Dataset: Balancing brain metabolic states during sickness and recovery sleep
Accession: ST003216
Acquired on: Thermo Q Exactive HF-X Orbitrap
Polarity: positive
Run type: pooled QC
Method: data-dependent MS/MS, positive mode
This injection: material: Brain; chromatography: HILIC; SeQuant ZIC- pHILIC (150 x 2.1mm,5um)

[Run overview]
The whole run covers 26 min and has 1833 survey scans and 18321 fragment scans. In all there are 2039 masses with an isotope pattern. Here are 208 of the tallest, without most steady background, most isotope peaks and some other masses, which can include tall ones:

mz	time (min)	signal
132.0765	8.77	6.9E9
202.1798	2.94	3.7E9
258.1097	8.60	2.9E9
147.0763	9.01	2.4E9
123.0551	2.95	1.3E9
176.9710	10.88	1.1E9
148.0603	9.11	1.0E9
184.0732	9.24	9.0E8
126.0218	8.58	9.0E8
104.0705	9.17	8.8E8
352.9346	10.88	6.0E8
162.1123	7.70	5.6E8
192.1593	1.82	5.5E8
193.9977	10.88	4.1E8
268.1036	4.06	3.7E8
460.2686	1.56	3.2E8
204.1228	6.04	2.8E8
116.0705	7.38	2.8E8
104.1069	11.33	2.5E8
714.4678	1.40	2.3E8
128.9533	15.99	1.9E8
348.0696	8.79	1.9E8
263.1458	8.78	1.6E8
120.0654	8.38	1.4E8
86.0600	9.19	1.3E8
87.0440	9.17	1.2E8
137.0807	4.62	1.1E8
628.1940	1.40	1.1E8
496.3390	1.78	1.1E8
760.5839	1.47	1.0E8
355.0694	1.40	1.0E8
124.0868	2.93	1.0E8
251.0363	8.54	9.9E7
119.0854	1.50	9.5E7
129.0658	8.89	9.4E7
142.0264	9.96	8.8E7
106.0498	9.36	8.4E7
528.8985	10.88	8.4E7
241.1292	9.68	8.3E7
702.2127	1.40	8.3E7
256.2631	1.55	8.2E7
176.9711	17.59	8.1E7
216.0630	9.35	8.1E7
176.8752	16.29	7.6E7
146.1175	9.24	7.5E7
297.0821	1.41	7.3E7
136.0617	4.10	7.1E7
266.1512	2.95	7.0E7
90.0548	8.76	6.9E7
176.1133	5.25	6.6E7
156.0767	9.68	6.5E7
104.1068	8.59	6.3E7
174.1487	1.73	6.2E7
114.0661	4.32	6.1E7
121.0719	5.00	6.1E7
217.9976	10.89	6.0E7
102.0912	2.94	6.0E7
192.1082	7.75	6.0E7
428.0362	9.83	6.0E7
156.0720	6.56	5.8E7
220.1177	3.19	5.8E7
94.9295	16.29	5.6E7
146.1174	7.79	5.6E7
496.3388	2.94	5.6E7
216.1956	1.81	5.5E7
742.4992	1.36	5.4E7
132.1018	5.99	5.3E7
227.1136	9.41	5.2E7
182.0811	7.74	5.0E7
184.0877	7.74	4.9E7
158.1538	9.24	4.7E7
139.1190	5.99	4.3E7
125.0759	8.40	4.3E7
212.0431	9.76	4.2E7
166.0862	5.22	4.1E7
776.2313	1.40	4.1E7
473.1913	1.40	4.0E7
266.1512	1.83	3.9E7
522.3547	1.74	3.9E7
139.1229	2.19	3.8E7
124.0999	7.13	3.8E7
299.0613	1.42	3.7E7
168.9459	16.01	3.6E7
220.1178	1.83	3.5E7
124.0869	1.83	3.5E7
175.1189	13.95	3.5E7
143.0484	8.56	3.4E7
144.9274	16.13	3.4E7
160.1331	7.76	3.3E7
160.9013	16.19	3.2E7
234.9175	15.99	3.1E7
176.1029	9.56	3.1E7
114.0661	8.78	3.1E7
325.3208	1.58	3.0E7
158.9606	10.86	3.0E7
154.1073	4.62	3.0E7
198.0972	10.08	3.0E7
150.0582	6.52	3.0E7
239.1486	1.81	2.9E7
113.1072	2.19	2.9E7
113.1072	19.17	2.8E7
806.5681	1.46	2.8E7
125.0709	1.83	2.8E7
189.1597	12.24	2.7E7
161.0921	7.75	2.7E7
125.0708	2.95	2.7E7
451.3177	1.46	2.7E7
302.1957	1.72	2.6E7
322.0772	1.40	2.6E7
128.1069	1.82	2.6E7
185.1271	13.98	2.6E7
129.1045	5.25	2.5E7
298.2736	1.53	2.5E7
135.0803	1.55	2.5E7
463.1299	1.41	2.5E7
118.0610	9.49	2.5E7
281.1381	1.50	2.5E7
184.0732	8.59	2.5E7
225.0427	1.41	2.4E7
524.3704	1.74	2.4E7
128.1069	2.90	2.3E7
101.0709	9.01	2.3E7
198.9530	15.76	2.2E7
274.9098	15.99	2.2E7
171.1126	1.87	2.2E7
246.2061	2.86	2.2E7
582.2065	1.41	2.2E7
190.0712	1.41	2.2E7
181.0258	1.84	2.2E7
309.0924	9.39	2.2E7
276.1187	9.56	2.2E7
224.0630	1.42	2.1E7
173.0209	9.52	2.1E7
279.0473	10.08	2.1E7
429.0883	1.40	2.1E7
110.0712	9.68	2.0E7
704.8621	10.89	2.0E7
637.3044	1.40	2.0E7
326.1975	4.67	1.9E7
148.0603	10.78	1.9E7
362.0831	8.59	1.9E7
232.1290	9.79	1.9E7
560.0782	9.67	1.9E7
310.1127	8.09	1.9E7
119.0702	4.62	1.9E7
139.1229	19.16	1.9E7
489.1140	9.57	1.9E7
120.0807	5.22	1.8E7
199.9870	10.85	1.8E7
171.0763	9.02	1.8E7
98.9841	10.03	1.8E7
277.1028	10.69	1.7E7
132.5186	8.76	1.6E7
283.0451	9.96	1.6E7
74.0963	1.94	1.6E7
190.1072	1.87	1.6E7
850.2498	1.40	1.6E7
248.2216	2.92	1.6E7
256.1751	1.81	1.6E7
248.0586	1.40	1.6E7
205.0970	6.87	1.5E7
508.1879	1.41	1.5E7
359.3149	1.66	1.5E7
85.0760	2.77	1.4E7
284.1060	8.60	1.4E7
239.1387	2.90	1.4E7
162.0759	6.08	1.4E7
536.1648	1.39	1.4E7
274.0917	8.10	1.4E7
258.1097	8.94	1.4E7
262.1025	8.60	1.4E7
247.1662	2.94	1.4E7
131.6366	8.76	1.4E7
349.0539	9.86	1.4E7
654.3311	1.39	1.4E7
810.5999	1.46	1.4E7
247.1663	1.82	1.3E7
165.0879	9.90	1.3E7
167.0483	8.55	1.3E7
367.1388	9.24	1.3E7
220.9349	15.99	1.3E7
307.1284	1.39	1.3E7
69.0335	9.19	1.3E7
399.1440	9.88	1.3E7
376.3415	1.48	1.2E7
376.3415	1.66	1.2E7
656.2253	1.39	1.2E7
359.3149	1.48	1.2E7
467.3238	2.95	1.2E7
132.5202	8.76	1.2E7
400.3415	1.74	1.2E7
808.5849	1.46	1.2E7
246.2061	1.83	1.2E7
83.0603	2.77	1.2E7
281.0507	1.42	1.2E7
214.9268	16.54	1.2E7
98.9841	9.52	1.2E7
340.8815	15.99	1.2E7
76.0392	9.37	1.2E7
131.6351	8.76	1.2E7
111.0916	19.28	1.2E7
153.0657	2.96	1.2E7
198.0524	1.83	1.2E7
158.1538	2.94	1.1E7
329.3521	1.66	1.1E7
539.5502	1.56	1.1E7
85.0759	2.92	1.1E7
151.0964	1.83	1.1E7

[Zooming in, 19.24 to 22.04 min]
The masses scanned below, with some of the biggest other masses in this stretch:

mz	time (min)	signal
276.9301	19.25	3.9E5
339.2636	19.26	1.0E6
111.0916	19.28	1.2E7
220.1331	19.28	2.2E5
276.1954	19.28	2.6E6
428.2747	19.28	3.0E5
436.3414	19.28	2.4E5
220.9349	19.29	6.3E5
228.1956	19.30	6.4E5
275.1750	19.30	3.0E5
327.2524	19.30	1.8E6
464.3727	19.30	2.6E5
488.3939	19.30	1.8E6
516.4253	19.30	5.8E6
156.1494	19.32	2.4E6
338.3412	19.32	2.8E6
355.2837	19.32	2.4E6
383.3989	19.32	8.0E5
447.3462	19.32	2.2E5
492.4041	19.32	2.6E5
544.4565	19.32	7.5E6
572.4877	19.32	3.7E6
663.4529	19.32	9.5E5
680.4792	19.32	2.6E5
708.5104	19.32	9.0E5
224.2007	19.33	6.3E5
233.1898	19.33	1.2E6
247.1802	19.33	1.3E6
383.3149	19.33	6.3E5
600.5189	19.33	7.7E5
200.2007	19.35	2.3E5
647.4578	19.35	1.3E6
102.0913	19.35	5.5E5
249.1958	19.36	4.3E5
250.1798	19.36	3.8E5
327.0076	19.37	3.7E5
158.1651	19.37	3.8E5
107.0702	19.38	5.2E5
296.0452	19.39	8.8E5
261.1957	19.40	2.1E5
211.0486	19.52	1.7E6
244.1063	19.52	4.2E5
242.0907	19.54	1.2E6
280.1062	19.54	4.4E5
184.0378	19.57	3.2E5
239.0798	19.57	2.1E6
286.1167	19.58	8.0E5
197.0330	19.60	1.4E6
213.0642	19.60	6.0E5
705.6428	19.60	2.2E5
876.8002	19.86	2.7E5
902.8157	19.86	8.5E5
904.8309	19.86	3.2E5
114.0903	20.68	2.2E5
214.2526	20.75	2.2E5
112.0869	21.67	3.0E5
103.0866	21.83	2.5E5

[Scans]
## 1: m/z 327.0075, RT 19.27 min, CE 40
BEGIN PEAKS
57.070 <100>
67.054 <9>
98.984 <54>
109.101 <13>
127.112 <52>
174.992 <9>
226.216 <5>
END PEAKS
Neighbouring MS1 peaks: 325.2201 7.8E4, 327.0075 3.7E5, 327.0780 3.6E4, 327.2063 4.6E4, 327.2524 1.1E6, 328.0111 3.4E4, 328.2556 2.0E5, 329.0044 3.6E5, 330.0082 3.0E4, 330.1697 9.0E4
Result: Best ion formula, uncertain: C9H19Cl3O4P+. Confidence 0.62. The spectrum may be mixed.
Peak formulas, by exact mass:
  57.070 = C4H9+
  67.054 = C5H7+
  109.101 = C8H13+
  127.112 = C8H15O+

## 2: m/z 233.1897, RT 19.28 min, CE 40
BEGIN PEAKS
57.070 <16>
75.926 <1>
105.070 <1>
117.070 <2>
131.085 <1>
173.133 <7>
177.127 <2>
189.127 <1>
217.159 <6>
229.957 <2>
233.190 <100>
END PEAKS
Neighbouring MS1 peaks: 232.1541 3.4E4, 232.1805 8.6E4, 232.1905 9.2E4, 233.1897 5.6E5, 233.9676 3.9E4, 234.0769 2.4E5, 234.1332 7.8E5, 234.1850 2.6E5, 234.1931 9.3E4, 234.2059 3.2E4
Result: The ion is C16H25O+. Possibly formed in the source. Confidence 0.98.
Peak formulas, by exact mass:
  57.070 = C4H9+
  105.070 = C8H9+
  117.070 = C9H9+
  131.085 = C10H11+
  173.133 = C13H17+
  177.127 = C12H17O+
  189.127 = C13H17O+
  217.159 = C15H21O+
  233.190 = precursor

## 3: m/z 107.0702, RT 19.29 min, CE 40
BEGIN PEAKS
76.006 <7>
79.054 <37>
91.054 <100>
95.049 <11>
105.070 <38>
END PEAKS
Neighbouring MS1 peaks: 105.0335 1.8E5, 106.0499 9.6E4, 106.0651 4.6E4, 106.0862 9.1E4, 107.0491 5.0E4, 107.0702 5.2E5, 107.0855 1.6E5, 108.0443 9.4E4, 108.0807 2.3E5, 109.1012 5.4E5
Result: The ion is C4H11O3+. A better scan would help confirm this. Much of the strong signal is not assigned to this ion.

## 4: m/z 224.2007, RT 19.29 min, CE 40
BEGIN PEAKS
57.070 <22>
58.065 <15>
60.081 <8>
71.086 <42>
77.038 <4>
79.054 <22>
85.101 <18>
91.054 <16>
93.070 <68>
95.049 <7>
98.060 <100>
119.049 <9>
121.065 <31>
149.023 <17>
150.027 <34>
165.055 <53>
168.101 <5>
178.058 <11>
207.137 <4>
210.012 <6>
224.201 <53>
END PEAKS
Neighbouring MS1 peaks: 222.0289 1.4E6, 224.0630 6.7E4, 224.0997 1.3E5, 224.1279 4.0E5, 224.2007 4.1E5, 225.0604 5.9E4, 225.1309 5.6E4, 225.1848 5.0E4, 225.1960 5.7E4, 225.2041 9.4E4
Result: C14H26NO+; most likely C14H25NO as [M+H]+. No structure assigned. Confidence 0.74. The spectrum may be mixed.
Peak formulas, by exact mass:
  57.070 = C4H9+
  58.065 = C3H8N+
  60.081 = C3H10N+
  71.086 = C5H11+
  77.038 = C6H5+
  79.054 = C6H7+
  85.101 = C6H13+
  91.054 = C7H7+
  93.070 = C7H9+
  95.049 = C6H7O+
  98.060 = C5H8NO+
  121.065 = C8H9O+
  224.201 = precursor

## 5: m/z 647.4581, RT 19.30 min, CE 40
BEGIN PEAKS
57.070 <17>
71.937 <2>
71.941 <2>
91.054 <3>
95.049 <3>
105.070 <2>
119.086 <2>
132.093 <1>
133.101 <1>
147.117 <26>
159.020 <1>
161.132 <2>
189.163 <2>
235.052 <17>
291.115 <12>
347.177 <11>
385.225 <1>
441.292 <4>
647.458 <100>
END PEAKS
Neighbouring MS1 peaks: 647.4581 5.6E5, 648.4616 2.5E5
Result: [M+H]+ of C42H63O3P; best candidate, uncertain: Irgafos 168, CC(C)(C)c1ccc(OP(Oc2ccc(C(C)(C)C)cc2C(C)(C)C)Oc2ccc(C(C)(C)C)cc2C(C)(C)C)c(C(C)(C)C)c1. Confidence 0.51. Class: Benzene and substituted derivatives.
Structure candidates for C42H63O3P [M+H]+, most likely first:
  Irgafos 168, CC(C)(C)c1ccc(OP(Oc2ccc(C(C)(C)C)cc2C(C)(C)C)Oc2ccc(C(C)(C)C)cc2C(C)(C)C)c(C(C)(C)C)c1: 51%
  tris(3,5-ditert-butylphenyl) phosphite, CC(C)(C)c1cc(OP(Oc2cc(C(C)(C)C)cc(C(C)(C)C)c2)Oc2cc(C(C)(C)C)cc(C(C)(C)C)c2)cc(C(C)(C)C)c1: 7%
  not listed: 42%
Peak formulas, by exact mass:
  57.070 = C4H9+
  91.054 = C7H7+
  105.070 = C8H9+
  119.086 = C9H11+
  133.101 = C10H13+
  147.117 = C11H15+
  159.020 = C6H8O3P+
  161.132 = C12H17+
  189.163 = C14H21+
  235.052 = C12H12O3P+
  291.115 = C16H20O3P+
  347.177 = C20H28O3P+
  647.458 = precursor

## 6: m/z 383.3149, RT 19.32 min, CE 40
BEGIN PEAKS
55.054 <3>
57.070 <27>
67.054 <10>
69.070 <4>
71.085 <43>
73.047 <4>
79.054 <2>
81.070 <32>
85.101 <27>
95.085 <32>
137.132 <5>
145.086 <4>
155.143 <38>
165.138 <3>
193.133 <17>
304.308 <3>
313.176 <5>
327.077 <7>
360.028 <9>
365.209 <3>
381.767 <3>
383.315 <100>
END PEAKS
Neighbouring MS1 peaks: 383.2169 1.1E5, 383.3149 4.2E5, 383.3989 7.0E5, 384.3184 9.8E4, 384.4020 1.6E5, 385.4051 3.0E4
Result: The ion is C23H43O4+. Confidence 1.00. Class: Glycerolipids. Possibly formed in the source.
Peak formulas, by exact mass:
  55.054 = C4H7+
  57.070 = C4H9+
  67.054 = C5H7+
  69.070 = C5H9+
  71.085 = C5H11+
  79.054 = C6H7+
  81.070 = C6H9+
  85.101 = C6H13+
  95.085 = C7H11+
  137.132 = C10H17+
  145.086 = C7H13O3+
  155.143 = C10H19O+
  383.315 = precursor

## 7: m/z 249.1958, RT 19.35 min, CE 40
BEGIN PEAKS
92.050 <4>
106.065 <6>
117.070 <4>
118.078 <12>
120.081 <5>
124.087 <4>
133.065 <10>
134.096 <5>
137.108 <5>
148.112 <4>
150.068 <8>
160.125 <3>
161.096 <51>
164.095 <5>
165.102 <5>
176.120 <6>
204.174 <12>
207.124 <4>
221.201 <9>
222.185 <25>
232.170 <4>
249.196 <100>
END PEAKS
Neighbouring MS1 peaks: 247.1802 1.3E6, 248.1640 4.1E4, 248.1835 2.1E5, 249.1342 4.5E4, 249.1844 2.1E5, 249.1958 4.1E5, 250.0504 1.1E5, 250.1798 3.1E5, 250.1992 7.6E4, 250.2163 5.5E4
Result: Best ion formula, uncertain: C15H25N2O+. Confidence 0.51.
Peak formulas, by exact mass:
  92.050 = C6H6N+
  106.065 = C7H8N+
  117.070 = C9H9+
  118.078 = C9H10+•
  120.081 = C8H10N+
  133.065 = C9H9O+
  134.096 = C9H12N+
  137.108 = C8H13N2+
  148.112 = C10H14N+
  161.096 = C11H13O+
  165.102 = C9H13N2O+
  176.120 = C12H16O+•
  204.174 = C14H22N+
  221.201 = C14H25N2+
  222.185 = C14H24NO+
  232.170 = C15H22NO+
  249.196 = precursor

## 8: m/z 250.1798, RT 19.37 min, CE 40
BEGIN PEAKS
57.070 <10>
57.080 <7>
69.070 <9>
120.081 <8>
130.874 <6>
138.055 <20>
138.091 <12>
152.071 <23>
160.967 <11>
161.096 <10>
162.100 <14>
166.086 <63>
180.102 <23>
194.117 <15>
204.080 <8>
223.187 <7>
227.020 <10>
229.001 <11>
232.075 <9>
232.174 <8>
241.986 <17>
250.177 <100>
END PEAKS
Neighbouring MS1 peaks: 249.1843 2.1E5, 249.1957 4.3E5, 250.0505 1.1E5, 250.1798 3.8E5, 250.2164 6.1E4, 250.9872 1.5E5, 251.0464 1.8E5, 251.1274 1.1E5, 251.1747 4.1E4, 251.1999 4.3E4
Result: Mass differences fit C4H8 to 194.117. Small ions: 152.071 C8H10NO2+, 138.091 C8H12NO+, 138.055 C7H8NO2+, 120.081 C8H10N+, 69.070 C5H9+, 57.070 C4H9+.

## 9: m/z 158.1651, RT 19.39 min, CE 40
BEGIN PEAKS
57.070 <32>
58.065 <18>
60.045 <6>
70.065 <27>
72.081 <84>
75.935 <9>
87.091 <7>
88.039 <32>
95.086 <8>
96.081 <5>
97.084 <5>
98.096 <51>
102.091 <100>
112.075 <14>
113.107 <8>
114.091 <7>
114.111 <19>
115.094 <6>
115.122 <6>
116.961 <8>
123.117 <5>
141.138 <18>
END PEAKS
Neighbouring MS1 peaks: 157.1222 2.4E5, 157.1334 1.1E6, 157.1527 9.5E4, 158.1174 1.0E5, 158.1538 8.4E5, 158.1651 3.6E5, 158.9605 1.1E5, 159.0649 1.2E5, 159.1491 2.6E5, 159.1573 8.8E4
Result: C8H20N3+; most likely C8H19N3 as [M+H]+. No structure assigned. Confidence 0.91. The spectrum may be mixed.
Peak formulas, by exact mass:
  57.070 = C4H9+
  58.065 = C3H8N+
  70.065 = C4H8N+
  72.081 = C4H10N+
  87.091 = C4H11N2+
  98.096 = C6H12N+
  113.107 = C6H13N2+
  115.122 = C6H15N2+
  141.138 = C8H17N2+

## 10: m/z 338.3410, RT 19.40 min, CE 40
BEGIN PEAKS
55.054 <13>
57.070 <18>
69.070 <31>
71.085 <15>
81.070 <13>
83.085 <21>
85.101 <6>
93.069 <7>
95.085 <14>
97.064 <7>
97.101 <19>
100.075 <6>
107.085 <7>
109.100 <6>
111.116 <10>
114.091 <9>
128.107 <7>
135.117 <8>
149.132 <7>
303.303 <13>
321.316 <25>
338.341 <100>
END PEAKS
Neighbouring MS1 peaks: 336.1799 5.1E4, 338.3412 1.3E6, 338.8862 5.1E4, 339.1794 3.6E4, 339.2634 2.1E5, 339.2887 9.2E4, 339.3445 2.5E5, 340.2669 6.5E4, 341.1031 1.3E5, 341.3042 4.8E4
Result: C22H43NO, seen as [M+H]+: FA 22:1 amide. (fatty acid amide).
Peak formulas, by exact mass:
  55.054 = C4H7+
  57.070 = C4H9+
  69.070 = C5H9+
  71.085 = C5H11+
  81.070 = C6H9+
  83.085 = C6H11+
  85.101 = C6H13+
  93.069 = C7H9+
  95.085 = C7H11+
  97.064 = C6H9O+
  97.101 = C7H13+
  100.075 = C5H10NO+
  107.085 = C8H11+
  109.100 = C8H13+
  111.116 = C8H15+
  114.091 = C6H12NO+
  128.107 = C7H14NO+
  135.117 = C10H15+
  149.132 = C11H17+
  303.303 = C22H39+
  321.316 = C22H41O+
  338.341 = precursor

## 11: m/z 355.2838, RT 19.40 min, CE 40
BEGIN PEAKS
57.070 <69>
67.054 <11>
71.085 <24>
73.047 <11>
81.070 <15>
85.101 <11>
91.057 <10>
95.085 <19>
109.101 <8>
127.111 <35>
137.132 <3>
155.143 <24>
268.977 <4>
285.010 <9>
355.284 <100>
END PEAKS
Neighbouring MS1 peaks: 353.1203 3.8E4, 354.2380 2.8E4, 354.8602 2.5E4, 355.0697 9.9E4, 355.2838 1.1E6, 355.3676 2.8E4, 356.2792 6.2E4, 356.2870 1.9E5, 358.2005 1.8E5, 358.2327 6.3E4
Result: The ion is C21H39O4+. Possibly formed in the source. Confidence 0.98.
Peak formulas, by exact mass:
  57.070 = C4H9+
  67.054 = C5H7+
  71.085 = C5H11+
  81.070 = C6H9+
  85.101 = C6H13+
  95.085 = C7H11+
  109.101 = C8H13+
  127.111 = C8H15O+
  137.132 = C10H17+
  155.143 = C10H19O+
  355.284 = precursor

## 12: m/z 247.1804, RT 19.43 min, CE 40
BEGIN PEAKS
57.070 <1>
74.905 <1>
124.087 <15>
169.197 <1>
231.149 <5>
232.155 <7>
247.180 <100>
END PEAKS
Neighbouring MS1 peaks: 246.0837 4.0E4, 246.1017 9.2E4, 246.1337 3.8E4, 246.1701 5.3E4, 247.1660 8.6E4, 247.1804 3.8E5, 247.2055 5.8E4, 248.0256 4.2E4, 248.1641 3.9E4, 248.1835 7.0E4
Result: Small ions: 57.070 C4H9+.

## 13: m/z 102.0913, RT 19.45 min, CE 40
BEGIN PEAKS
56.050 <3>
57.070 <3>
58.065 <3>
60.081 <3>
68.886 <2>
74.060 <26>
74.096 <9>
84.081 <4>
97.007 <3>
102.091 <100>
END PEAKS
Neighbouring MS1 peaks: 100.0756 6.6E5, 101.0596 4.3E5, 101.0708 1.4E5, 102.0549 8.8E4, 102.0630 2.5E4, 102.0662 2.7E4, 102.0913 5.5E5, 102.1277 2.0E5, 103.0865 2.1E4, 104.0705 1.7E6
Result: The ion is C5H12NO+. Confidence 1.00. Class: Carboxylic acids and derivatives.
Peak formulas, by exact mass:
  56.050 = C3H6N+
  57.070 = C4H9+
  58.065 = C3H8N+
  60.081 = C3H10N+
  74.060 = C3H8NO+
  74.096 = C4H12N+
  84.081 = C5H10N+
  102.091 = precursor

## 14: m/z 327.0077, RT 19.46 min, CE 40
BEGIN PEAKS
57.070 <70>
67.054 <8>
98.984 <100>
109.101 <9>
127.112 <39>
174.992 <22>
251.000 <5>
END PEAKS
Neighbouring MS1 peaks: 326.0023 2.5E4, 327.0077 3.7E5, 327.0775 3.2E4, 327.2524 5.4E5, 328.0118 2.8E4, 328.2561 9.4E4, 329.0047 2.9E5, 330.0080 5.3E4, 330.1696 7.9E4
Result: Best ion formula, uncertain: C9H19Cl3O4P+. Confidence 0.62. The spectrum may be mixed.
Peak formulas, by exact mass:
  57.070 = C4H9+
  67.054 = C5H7+
  109.101 = C8H13+
  127.112 = C8H15O+

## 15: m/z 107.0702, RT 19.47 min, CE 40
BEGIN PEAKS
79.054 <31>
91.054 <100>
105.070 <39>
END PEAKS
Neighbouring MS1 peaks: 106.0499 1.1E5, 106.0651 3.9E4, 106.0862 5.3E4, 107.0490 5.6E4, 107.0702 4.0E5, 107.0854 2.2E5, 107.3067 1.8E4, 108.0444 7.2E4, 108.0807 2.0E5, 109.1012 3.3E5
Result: C4H11O3+; most likely C4H10O3 as [M+H]+. No structure assigned. Much of the strong signal is not assigned to this ion.

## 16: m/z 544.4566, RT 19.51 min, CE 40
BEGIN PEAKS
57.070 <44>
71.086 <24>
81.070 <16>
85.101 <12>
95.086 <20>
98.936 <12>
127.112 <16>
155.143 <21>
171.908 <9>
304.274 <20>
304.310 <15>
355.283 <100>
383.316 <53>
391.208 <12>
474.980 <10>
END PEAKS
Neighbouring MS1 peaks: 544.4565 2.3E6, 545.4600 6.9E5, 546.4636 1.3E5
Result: C31H62NO6+; most likely C31H58O6 as [M+NH4]+. No structure assigned. Confidence 0.96. Class: Glycerolipids.
Peak formulas, by exact mass:
  57.070 = C4H9+
  71.086 = C5H11+
  81.070 = C6H9+
  85.101 = C6H13+
  95.086 = C7H11+
  127.112 = C8H15O+
  155.143 = C10H19O+
  355.283 = C21H39O4+
  383.316 = C23H43O4+

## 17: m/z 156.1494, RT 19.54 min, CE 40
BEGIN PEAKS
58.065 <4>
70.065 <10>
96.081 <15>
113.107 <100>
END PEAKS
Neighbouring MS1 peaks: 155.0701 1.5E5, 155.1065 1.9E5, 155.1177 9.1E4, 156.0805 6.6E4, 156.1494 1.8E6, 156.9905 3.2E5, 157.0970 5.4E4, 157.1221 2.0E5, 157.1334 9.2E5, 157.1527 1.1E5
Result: C8H18N3+; most likely C8H17N3 as [M+H]+. No structure assigned. Confidence 0.89.
Structure candidates for C8H17N3 [M+H]+, most likely first:
  1-[2-(aziridin-1-yl)ethyl]piperazine, C1CN(CCN2CC2)CCN1: 10%
  not listed: 90%
Peak formulas, by exact mass:
  58.065 = C3H8N+
  70.065 = C4H8N+
  96.081 = C6H10N+
  113.107 = C6H13N2+

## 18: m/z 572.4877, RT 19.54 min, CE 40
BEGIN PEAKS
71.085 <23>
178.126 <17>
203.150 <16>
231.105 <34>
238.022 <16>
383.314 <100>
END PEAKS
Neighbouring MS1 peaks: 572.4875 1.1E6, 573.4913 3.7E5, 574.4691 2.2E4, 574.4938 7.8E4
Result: Level 3: TG 30:0 | C33H62O6 | [M+NH4]+.
Peak formulas, by exact mass:
  71.085 = C5H11+
  383.314 = C23H43O4+

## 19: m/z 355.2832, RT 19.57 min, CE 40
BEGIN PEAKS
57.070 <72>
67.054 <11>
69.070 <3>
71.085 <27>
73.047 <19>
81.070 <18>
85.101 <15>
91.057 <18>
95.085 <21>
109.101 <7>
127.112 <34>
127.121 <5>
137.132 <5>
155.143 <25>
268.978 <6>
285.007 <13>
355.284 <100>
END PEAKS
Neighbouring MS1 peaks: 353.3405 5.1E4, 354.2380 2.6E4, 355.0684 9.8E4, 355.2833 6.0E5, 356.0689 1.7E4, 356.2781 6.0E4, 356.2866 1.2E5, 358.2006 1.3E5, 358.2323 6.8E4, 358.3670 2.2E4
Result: Appears at about the same time as scan 16, whose fragments include this mass, so it may be a piece broken off in the ion source. Going by this scan only: The ion is C21H39O4+. Possibly formed in the source. Confidence 0.98.
Peak formulas, by exact mass:
  57.070 = C4H9+
  67.054 = C5H7+
  69.070 = C5H9+
  71.085 = C5H11+
  81.070 = C6H9+
  85.101 = C6H13+
  95.085 = C7H11+
  109.101 = C8H13+
  127.112 = C8H15O+
  137.132 = C10H17+
  155.143 = C10H19O+
  355.284 = precursor

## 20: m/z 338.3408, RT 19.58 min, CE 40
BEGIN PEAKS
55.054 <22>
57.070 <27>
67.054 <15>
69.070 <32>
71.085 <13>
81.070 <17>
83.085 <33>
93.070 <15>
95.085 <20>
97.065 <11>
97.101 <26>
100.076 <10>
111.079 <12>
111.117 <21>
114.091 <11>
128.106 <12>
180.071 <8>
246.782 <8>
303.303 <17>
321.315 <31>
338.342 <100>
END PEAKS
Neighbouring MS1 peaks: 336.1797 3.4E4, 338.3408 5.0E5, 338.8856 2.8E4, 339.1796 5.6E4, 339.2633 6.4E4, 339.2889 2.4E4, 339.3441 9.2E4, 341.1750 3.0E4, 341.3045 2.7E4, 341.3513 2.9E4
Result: [M+H]+ of C22H43NO. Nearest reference: FA 22:1 amide; the fit is partial. Class: fatty acid amide.
Peak formulas, by exact mass:
  55.054 = C4H7+
  57.070 = C4H9+
  67.054 = C5H7+
  69.070 = C5H9+
  71.085 = C5H11+
  81.070 = C6H9+
  83.085 = C6H11+
  93.070 = C7H9+
  95.085 = C7H11+
  97.065 = C6H9O+
  97.101 = C7H13+
  100.076 = C5H10NO+
  111.079 = C7H11O+
  111.117 = C8H15+
  114.091 = C6H12NO+
  128.106 = C7H14NO+
  321.315 = C22H41O+
  338.342 = precursor

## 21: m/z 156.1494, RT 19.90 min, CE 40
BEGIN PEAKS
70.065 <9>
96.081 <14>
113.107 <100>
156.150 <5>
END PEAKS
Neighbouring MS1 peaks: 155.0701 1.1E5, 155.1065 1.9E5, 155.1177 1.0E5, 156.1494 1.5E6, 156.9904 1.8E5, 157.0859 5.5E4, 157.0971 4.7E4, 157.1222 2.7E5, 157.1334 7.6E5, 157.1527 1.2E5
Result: C8H18N3+; most likely C8H17N3 as [M+H]+. No structure assigned. Confidence 0.89.
Structure candidates for C8H17N3 [M+H]+, most likely first:
  1-[2-(aziridin-1-yl)ethyl]piperazine, C1CN(CCN2CC2)CCN1: 10%
  not listed: 90%
Peak formulas, by exact mass:
  70.065 = C4H8N+
  96.081 = C6H10N+
  113.107 = C6H13N2+
  156.150 = precursor

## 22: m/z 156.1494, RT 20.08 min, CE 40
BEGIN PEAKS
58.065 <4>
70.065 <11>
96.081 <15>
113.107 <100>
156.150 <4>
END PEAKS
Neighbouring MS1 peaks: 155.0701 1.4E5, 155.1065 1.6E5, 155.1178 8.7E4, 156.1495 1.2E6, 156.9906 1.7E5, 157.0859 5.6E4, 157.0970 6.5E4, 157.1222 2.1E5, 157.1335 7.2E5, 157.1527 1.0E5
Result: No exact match. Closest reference: 2-(Piperazin-1-yl)ethanamine, NCCN1CCNCC1 ([M+H]+ 130.1339), shifted by +26.0157 (+C2H2). So [M+H]+ of C8H17N3. The link is tentative.
Peak formulas, by exact mass:
  58.065 = C3H8N+
  70.065 = C4H8N+
  96.081 = C6H10N+
  113.107 = C6H13N2+
  156.150 = precursor

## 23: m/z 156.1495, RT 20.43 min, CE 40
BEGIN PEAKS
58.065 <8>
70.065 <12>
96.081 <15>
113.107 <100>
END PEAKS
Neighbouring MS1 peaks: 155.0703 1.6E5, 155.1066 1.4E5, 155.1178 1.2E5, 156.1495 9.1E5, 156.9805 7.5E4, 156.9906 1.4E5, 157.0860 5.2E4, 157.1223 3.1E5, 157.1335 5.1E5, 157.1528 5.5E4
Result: C8H18N3+; most likely C8H17N3 as [M+H]+. No structure assigned. Confidence 0.89.
Structure candidates for C8H17N3 [M+H]+, most likely first:
  1-[2-(aziridin-1-yl)ethyl]piperazine, C1CN(CCN2CC2)CCN1: 10%
  not listed: 90%
Peak formulas, by exact mass:
  58.065 = C3H8N+
  70.065 = C4H8N+
  96.081 = C6H10N+
  113.107 = C6H13N2+

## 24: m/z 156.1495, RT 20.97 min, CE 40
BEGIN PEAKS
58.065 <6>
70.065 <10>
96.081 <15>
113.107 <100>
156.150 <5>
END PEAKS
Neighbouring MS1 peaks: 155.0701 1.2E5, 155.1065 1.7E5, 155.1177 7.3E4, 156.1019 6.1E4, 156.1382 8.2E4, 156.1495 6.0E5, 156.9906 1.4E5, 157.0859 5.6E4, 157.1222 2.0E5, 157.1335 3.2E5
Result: C8H18N3+; most likely C8H17N3 as [M+H]+. No structure assigned. Confidence 0.89.
Structure candidates for C8H17N3 [M+H]+, most likely first:
  1-[2-(aziridin-1-yl)ethyl]piperazine, C1CN(CCN2CC2)CCN1: 10%
  not listed: 90%
Peak formulas, by exact mass:
  58.065 = C3H8N+
  70.065 = C4H8N+
  96.081 = C6H10N+
  113.107 = C6H13N2+
  156.150 = precursor

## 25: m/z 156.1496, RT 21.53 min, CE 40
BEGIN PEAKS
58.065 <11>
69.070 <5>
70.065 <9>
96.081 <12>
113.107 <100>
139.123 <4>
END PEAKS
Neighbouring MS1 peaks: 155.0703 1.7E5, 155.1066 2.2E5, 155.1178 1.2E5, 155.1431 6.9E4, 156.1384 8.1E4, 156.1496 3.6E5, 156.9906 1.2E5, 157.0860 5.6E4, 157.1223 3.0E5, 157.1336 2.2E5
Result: C8H18N3+; most likely C8H17N3 as [M+H]+. No structure assigned. Confidence 0.87.
Structure candidates for C8H17N3 [M+H]+, most likely first:
  1-[2-(aziridin-1-yl)ethyl]piperazine, C1CN(CCN2CC2)CCN1: 10%
  not listed: 90%
Peak formulas, by exact mass:
  58.065 = C3H8N+
  69.070 = C5H9+
  70.065 = C4H8N+
  96.081 = C6H10N+
  113.107 = C6H13N2+
  139.123 = C8H15N2+

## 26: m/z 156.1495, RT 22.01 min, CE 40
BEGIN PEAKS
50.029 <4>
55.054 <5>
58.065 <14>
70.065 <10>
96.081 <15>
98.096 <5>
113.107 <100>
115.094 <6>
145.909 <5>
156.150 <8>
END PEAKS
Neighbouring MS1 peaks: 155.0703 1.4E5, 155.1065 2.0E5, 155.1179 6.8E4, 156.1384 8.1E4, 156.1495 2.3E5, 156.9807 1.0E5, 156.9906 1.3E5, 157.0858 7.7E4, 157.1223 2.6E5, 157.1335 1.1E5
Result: C8H18N3+; most likely C8H17N3 as [M+H]+. No structure assigned. Confidence 0.87.
Structure candidates for C8H17N3 [M+H]+, most likely first:
  1-[2-(aziridin-1-yl)ethyl]piperazine, C1CN(CCN2CC2)CCN1: 10%
  not listed: 90%
Peak formulas, by exact mass:
  55.054 = C4H7+
  58.065 = C3H8N+
  70.065 = C4H8N+
  96.081 = C6H10N+
  98.096 = C6H12N+
  113.107 = C6H13N2+
  156.150 = precursor

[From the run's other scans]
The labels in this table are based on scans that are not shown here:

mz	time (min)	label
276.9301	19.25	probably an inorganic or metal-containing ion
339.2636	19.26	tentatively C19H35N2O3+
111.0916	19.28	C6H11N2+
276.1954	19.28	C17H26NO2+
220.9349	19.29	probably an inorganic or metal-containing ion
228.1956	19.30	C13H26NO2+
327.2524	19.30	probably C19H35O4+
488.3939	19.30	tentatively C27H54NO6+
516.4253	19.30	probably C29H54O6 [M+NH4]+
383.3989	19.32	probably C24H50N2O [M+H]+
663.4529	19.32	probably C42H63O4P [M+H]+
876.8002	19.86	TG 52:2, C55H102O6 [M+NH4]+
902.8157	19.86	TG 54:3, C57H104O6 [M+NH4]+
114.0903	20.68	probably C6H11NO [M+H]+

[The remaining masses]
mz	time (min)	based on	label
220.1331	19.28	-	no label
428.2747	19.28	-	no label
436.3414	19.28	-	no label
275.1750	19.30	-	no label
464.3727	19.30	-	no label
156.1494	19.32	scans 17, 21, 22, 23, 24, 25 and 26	probably C8H17N3 [M+H]+
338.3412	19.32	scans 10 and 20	putatively FA 22:1 amide, C22H43NO [M+H]+, usually a lab contaminant
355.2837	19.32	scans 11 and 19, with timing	C21H39O4+, probably an in-source fragment of the molecule that gives 544.4565 (C31H58O6)
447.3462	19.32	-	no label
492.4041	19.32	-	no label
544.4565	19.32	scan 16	probably C31H58O6 [M+NH4]+
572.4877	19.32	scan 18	TG 30:0, C33H62O6 [M+NH4]+
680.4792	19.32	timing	probably [M+NH4]+ of the molecule that gives 663.4529 (C42H63O4P)
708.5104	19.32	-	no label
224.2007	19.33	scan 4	probably C14H25NO [M+H]+ (the spectrum may be mixed)
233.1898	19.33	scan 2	C16H25O+
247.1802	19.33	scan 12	no label
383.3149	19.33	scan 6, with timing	C23H43O4+, probably an in-source fragment of the molecule that gives 572.4877 (TG 30:0)
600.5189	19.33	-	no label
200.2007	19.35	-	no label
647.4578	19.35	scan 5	tentatively Irgafos 168, C42H63O3P [M+H]+, usually a lab contaminant
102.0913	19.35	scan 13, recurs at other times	C5H12NO+ (perhaps background, or a peak's tail)
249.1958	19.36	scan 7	tentatively C15H25N2O+
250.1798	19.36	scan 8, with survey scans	probably an isotope peak of 247.1802
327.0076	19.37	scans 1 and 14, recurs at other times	tentatively C9H19Cl3O4P+ (the spectrum may be mixed) (perhaps background, or a peak's tail)
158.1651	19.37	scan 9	probably C8H19N3 [M+H]+ (the spectrum may be mixed)
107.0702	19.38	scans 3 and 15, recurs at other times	probably C4H10O3 [M+H]+ (the spectrum may be mixed) (perhaps background, or a peak's tail)
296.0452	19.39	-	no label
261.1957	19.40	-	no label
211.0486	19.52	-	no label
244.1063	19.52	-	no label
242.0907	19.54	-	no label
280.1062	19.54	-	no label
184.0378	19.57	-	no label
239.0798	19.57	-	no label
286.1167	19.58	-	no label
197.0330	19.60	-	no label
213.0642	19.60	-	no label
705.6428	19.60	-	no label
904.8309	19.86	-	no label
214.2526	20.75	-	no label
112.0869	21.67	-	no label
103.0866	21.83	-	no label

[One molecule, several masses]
- At 19.32 min, 2 masses probably come from one molecule, TG 30:0 (C33H62O6): 572.4877 [M+NH4]+ and 383.3149 fragment.
- At 19.32 min, 2 masses probably come from one molecule, C31H58O6: 544.4565 [M+NH4]+ and 355.2837 fragment.
- At 19.32 min, 2 masses probably come from one molecule, C42H63O4P: 663.4529 [M+H]+ and 680.4792 [M+NH4]+.